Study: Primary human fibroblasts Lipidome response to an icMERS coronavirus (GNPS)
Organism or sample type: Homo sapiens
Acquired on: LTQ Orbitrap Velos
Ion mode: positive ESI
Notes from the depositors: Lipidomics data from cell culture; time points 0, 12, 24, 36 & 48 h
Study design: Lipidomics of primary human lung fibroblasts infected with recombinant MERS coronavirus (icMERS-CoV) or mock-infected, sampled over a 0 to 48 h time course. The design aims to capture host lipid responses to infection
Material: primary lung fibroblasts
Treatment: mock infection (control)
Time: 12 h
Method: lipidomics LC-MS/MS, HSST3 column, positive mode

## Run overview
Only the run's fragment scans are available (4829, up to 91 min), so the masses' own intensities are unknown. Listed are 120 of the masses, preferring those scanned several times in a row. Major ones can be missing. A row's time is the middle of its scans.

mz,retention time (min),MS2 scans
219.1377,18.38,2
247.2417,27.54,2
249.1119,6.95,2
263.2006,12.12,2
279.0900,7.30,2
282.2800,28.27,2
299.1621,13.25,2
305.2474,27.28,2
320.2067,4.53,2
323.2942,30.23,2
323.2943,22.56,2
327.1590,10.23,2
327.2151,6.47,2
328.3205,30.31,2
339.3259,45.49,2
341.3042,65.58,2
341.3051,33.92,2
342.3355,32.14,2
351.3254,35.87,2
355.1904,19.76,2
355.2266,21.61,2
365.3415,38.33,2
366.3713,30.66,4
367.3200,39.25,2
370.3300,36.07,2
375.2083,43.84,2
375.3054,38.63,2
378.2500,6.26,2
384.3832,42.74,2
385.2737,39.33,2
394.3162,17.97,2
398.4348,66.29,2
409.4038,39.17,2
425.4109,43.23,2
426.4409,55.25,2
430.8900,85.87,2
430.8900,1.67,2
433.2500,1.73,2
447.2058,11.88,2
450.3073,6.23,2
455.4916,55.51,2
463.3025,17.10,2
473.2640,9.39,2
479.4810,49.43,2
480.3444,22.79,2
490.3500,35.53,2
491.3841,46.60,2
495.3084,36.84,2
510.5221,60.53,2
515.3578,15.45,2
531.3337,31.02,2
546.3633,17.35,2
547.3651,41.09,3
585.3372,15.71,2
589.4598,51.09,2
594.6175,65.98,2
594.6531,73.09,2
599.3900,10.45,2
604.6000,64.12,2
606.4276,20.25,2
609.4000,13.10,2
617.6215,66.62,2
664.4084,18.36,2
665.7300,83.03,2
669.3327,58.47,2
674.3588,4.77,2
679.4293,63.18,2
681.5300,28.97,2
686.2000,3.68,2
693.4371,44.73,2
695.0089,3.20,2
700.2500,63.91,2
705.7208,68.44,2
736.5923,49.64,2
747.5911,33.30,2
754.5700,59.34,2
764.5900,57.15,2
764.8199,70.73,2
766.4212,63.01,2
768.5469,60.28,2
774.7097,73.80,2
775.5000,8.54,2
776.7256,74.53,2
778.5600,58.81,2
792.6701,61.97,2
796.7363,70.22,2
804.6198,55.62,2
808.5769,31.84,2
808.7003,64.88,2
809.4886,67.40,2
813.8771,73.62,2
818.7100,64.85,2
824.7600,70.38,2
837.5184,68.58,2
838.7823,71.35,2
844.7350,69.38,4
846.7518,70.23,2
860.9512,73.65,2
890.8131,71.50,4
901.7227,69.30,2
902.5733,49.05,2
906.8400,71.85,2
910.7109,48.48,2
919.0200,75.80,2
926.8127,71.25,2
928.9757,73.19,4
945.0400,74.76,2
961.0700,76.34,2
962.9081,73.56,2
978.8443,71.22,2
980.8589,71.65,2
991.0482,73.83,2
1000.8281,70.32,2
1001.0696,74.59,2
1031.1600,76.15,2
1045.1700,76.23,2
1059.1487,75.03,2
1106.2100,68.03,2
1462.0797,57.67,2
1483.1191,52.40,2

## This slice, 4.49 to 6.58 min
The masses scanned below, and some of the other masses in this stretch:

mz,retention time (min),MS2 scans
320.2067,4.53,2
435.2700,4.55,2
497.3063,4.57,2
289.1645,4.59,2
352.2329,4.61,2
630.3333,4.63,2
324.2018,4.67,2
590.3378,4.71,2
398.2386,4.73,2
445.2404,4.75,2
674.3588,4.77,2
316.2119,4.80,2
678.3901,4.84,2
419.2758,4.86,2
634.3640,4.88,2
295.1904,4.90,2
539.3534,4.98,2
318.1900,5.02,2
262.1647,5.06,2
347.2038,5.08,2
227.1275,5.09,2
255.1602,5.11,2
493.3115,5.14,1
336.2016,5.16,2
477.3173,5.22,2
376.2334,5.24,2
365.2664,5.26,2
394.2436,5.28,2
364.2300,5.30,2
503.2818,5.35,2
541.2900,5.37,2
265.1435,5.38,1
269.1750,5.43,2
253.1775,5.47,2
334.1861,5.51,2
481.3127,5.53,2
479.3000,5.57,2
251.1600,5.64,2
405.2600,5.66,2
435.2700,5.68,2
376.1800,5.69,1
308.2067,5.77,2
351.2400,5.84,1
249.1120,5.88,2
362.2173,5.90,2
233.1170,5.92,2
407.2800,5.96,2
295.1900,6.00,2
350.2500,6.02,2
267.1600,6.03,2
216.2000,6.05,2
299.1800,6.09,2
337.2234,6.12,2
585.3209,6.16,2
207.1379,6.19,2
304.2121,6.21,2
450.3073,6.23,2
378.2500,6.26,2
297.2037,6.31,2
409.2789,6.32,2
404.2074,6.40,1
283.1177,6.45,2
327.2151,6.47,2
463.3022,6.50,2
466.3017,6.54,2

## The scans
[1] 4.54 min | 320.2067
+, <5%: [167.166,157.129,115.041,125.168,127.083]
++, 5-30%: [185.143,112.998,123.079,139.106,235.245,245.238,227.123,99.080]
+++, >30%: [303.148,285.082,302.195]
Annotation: Losses from the precursor: H2O to 302.195. Ion formula C15H30NO6+; adduct and structure open. This scan alone may not settle the call. Much of the strong signal is not assigned to this ion.

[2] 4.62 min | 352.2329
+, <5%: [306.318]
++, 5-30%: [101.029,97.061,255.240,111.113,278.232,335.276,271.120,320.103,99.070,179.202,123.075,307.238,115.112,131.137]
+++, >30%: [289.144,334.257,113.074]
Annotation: Losses from the precursor: C2H2O3 to 278.232. Ion formula C16H34NO7+; adduct and structure open. This scan alone may not settle the call. Much of the strong signal is not assigned to this ion.

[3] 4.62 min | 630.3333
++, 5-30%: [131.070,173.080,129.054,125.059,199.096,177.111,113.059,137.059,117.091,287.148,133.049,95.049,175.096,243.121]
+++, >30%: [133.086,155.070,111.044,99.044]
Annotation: Ranked ion formulas (unconfirmed): C27H52NO15+, score 0.29.

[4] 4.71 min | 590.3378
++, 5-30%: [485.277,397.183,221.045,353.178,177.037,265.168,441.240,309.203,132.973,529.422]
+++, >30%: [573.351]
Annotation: Ion formula C25H52NO14+; adduct and structure open. This scan alone may not settle the call. Much of the strong signal is not assigned to this ion.

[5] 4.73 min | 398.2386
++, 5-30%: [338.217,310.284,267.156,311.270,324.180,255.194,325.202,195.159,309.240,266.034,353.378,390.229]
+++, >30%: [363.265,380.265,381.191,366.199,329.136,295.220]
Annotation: Losses from the precursor: C2H4O2 to 338.217. Ion formula probably C17H36NO9+. Another ion of the same compound would help confirm this. Much of the strong signal is not assigned to this ion.

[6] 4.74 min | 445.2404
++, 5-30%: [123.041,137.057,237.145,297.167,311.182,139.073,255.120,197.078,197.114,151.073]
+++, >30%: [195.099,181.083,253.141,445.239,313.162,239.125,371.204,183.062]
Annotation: Fragments: 313.162 C14H26NaO6+, 253.141 C12H22NaO4+, 195.099 C9H16NaO3+, 181.083 C8H14NaO3+. Ion formula probably C20H38NaO9+.

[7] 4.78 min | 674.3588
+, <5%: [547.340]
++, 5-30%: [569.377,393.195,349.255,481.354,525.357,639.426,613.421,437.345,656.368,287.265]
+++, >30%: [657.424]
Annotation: Ion formula C29H56NO16+; adduct and structure open. This scan alone may not settle the call. Much of the strong signal is not assigned to this ion.

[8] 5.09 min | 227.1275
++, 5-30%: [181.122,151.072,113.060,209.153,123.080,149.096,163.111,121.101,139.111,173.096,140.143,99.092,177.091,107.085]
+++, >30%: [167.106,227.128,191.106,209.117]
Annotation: Fragment formulas: 209.117 C12H17O3+, 191.106 C12H15O2+, 167.106 C10H15O2+. Likely formula C12H18O4 ([M+H]+, ion C12H19O4+).

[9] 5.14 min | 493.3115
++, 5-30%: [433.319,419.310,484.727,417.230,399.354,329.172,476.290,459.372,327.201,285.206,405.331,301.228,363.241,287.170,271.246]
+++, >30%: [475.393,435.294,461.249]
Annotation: Losses from the precursor: C2H2O3 to 419.310.

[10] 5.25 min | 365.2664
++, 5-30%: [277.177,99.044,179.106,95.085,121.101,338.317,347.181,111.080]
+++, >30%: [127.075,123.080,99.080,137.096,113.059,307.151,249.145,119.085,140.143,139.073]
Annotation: By mass alone: 140.143 C9H18N+, 121.101 C9H13+, 119.085 C9H11+, 95.085 C7H11+.

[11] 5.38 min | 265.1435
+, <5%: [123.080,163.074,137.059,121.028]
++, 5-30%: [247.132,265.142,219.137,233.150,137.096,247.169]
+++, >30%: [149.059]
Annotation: Fragment formulas: 247.132 C15H19O3+, 149.059 C9H9O2+. Ion formula C15H21O4+; adduct and structure open.

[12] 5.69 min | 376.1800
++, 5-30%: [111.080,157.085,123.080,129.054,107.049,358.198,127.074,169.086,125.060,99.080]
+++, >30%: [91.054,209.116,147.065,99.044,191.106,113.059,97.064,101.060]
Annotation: By mass alone: 91.054 C7H7+. Often a marker: 91.054 (benzyl or tropylium); isomers are possible. Ranked ion formulas (unconfirmed): C13H30NO11+, score 0.34.

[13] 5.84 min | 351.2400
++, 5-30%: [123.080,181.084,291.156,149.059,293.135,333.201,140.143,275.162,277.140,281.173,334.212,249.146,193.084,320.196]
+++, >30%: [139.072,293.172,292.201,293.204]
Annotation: Losses from the precursor: NH3 to 334.212. By mass alone: 140.143 C9H18N+.

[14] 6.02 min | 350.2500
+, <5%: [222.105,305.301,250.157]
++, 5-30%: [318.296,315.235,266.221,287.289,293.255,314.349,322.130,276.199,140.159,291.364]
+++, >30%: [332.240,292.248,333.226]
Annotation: Losses from the precursor: H2O to 332.240. Ranked ion formulas (unconfirmed): C17H36NO6+, score 0.69. Under C17H36NO6+: assigned ions: 333.226 C17H33O6+, 332.240 C17H34NO5+, 292.248 C15H34NO4+.

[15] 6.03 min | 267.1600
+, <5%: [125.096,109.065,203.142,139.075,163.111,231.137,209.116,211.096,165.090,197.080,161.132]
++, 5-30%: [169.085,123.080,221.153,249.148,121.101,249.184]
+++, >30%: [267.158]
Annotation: Fragments: 249.148 C15H21O3+, 221.153 C14H21O2+, 169.085 C9H13O3+, 125.096 C8H13O+, 123.080 C8H11O+, 121.101 C9H13+. Likely formula C15H22O4 ([M+H]+, ion C15H23O4+).

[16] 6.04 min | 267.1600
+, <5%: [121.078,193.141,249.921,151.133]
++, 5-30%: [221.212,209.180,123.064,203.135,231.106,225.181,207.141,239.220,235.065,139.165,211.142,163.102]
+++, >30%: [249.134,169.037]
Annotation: Ion formula C15H23O4+; adduct and structure open. This scan alone may not settle the call. Much of the strong signal is not assigned to this ion.

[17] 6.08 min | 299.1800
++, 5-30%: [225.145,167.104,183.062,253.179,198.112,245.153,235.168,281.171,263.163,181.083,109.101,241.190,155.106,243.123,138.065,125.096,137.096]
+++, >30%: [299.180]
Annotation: Losses from the precursor: H2O to 281.171. By mass alone: 109.101 C8H13+.

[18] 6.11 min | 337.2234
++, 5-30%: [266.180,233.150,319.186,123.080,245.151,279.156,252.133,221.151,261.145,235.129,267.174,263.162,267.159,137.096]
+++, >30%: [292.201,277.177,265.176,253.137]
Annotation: Losses from the precursor: CH3NO to 292.201. Ranked ion formulas (unconfirmed): C17H29N4O3+, score 0.09.

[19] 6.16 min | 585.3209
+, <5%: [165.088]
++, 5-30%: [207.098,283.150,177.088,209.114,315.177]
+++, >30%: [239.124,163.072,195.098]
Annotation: Ranked ion formulas (unconfirmed): C28H50NaO11+, score 0.22.

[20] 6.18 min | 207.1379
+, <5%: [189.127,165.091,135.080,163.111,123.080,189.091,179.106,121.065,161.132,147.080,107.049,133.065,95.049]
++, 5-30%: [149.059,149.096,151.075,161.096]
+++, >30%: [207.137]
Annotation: Assigned product ions: 189.127 C13H17O+, 165.091 C10H13O2+, 161.096 C11H13O+, 151.075 C9H11O2+, 149.096 C10H13O+, 149.059 C9H9O2+. Ion formula C13H19O2+; adduct and structure open.

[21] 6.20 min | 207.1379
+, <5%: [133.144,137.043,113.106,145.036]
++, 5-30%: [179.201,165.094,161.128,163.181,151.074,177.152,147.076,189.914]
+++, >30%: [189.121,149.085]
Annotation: Ion formula probably C13H19O2+. This scan alone may not settle the call. Much of the strong signal is not assigned to this ion.

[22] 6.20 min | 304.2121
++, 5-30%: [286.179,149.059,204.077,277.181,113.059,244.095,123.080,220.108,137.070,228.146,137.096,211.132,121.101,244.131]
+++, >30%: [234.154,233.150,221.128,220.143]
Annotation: No confident match or formula.

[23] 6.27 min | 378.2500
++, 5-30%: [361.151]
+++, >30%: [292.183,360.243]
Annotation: Ranked ion formulas (unconfirmed): C24H32N3O+, score 0.28.

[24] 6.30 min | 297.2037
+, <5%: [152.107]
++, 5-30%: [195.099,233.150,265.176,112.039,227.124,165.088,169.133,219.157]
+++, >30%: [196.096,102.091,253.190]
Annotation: Losses from the precursor: CH4O to 265.176.

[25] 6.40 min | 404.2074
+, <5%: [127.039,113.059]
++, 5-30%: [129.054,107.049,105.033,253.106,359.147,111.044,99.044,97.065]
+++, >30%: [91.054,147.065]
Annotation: Fragments: 147.065 C6H11O4+, 129.054 C6H9O3+, 91.054 C7H7+. Ion formula C22H30NO6+; adduct and structure open.

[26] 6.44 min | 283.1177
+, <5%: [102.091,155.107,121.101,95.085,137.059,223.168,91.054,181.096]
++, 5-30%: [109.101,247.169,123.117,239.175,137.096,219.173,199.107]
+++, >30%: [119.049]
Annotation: Peaks explained: 137.096 C9H13O+, 123.117 C9H15+, 119.049 C8H7O+, 109.101 C8H13+. Likely formula C14H18O6 ([M+H]+, ion C14H19O6+).

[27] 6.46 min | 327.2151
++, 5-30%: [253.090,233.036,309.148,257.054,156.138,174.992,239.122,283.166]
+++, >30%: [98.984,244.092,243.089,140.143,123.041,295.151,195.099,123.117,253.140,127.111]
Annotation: By mass alone: 140.143 C9H18N+, 123.117 C9H15+.

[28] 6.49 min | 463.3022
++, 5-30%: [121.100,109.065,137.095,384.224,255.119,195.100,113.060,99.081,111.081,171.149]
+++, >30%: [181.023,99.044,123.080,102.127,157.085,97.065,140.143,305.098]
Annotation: By mass alone: 140.143 C9H18N+, 113.060 C6H9O2+, 102.127 C6H16N+, 99.081 C6H11O+.

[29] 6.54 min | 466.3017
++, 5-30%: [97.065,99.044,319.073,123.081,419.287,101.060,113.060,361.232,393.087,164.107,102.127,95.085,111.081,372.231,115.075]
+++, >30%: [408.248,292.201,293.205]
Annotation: By mass alone: 102.127 C6H16N+, 95.085 C7H11+.

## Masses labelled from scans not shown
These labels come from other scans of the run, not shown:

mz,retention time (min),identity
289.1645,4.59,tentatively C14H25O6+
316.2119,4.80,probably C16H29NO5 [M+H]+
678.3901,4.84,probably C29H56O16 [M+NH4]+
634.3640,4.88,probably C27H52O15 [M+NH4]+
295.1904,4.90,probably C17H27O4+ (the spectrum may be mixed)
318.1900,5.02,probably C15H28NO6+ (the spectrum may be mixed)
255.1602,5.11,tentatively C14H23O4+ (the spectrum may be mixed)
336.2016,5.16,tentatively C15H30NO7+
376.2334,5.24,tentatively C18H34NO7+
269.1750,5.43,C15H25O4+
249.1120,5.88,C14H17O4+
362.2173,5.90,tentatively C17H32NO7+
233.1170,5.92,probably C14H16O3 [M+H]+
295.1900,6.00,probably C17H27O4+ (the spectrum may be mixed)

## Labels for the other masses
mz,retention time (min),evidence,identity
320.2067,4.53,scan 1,probably C15H30NO6+ (the spectrum may be mixed)
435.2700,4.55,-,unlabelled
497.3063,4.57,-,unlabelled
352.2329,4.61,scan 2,probably C16H34NO7+ (the spectrum may be mixed)
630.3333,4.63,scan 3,unlabelled
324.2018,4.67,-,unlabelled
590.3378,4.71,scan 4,probably C25H52NO14+ (the spectrum may be mixed)
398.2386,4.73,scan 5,tentatively C17H36NO9+ (the spectrum may be mixed)
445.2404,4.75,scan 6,tentatively C20H38NaO9+
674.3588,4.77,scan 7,probably C29H56NO16+ (the spectrum may be mixed)
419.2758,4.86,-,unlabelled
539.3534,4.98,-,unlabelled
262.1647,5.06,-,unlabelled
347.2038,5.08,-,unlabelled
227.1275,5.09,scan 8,probably C12H18O4 [M+H]+
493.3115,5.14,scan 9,unlabelled
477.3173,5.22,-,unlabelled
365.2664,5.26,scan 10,unlabelled
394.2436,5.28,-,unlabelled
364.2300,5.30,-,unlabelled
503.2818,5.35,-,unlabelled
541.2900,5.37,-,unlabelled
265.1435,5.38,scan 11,C15H21O4+
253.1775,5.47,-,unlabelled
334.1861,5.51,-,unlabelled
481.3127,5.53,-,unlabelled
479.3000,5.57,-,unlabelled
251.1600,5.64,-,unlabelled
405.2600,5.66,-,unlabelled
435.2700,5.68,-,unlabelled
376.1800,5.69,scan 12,unlabelled
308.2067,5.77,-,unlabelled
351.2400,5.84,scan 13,unlabelled
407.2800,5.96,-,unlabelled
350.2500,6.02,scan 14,unlabelled
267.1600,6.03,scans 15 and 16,probably C15H22O4 [M+H]+
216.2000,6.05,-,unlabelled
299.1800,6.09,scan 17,unlabelled
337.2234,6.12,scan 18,unlabelled
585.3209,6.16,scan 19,unlabelled
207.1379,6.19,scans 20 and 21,C13H19O2+
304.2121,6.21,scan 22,unlabelled
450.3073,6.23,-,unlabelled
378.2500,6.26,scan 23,unlabelled
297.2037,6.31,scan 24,unlabelled
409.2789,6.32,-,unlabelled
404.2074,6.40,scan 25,C22H30NO6+
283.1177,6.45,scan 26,probably C14H18O6 [M+H]+
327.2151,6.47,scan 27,unlabelled
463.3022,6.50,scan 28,unlabelled
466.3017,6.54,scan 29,unlabelled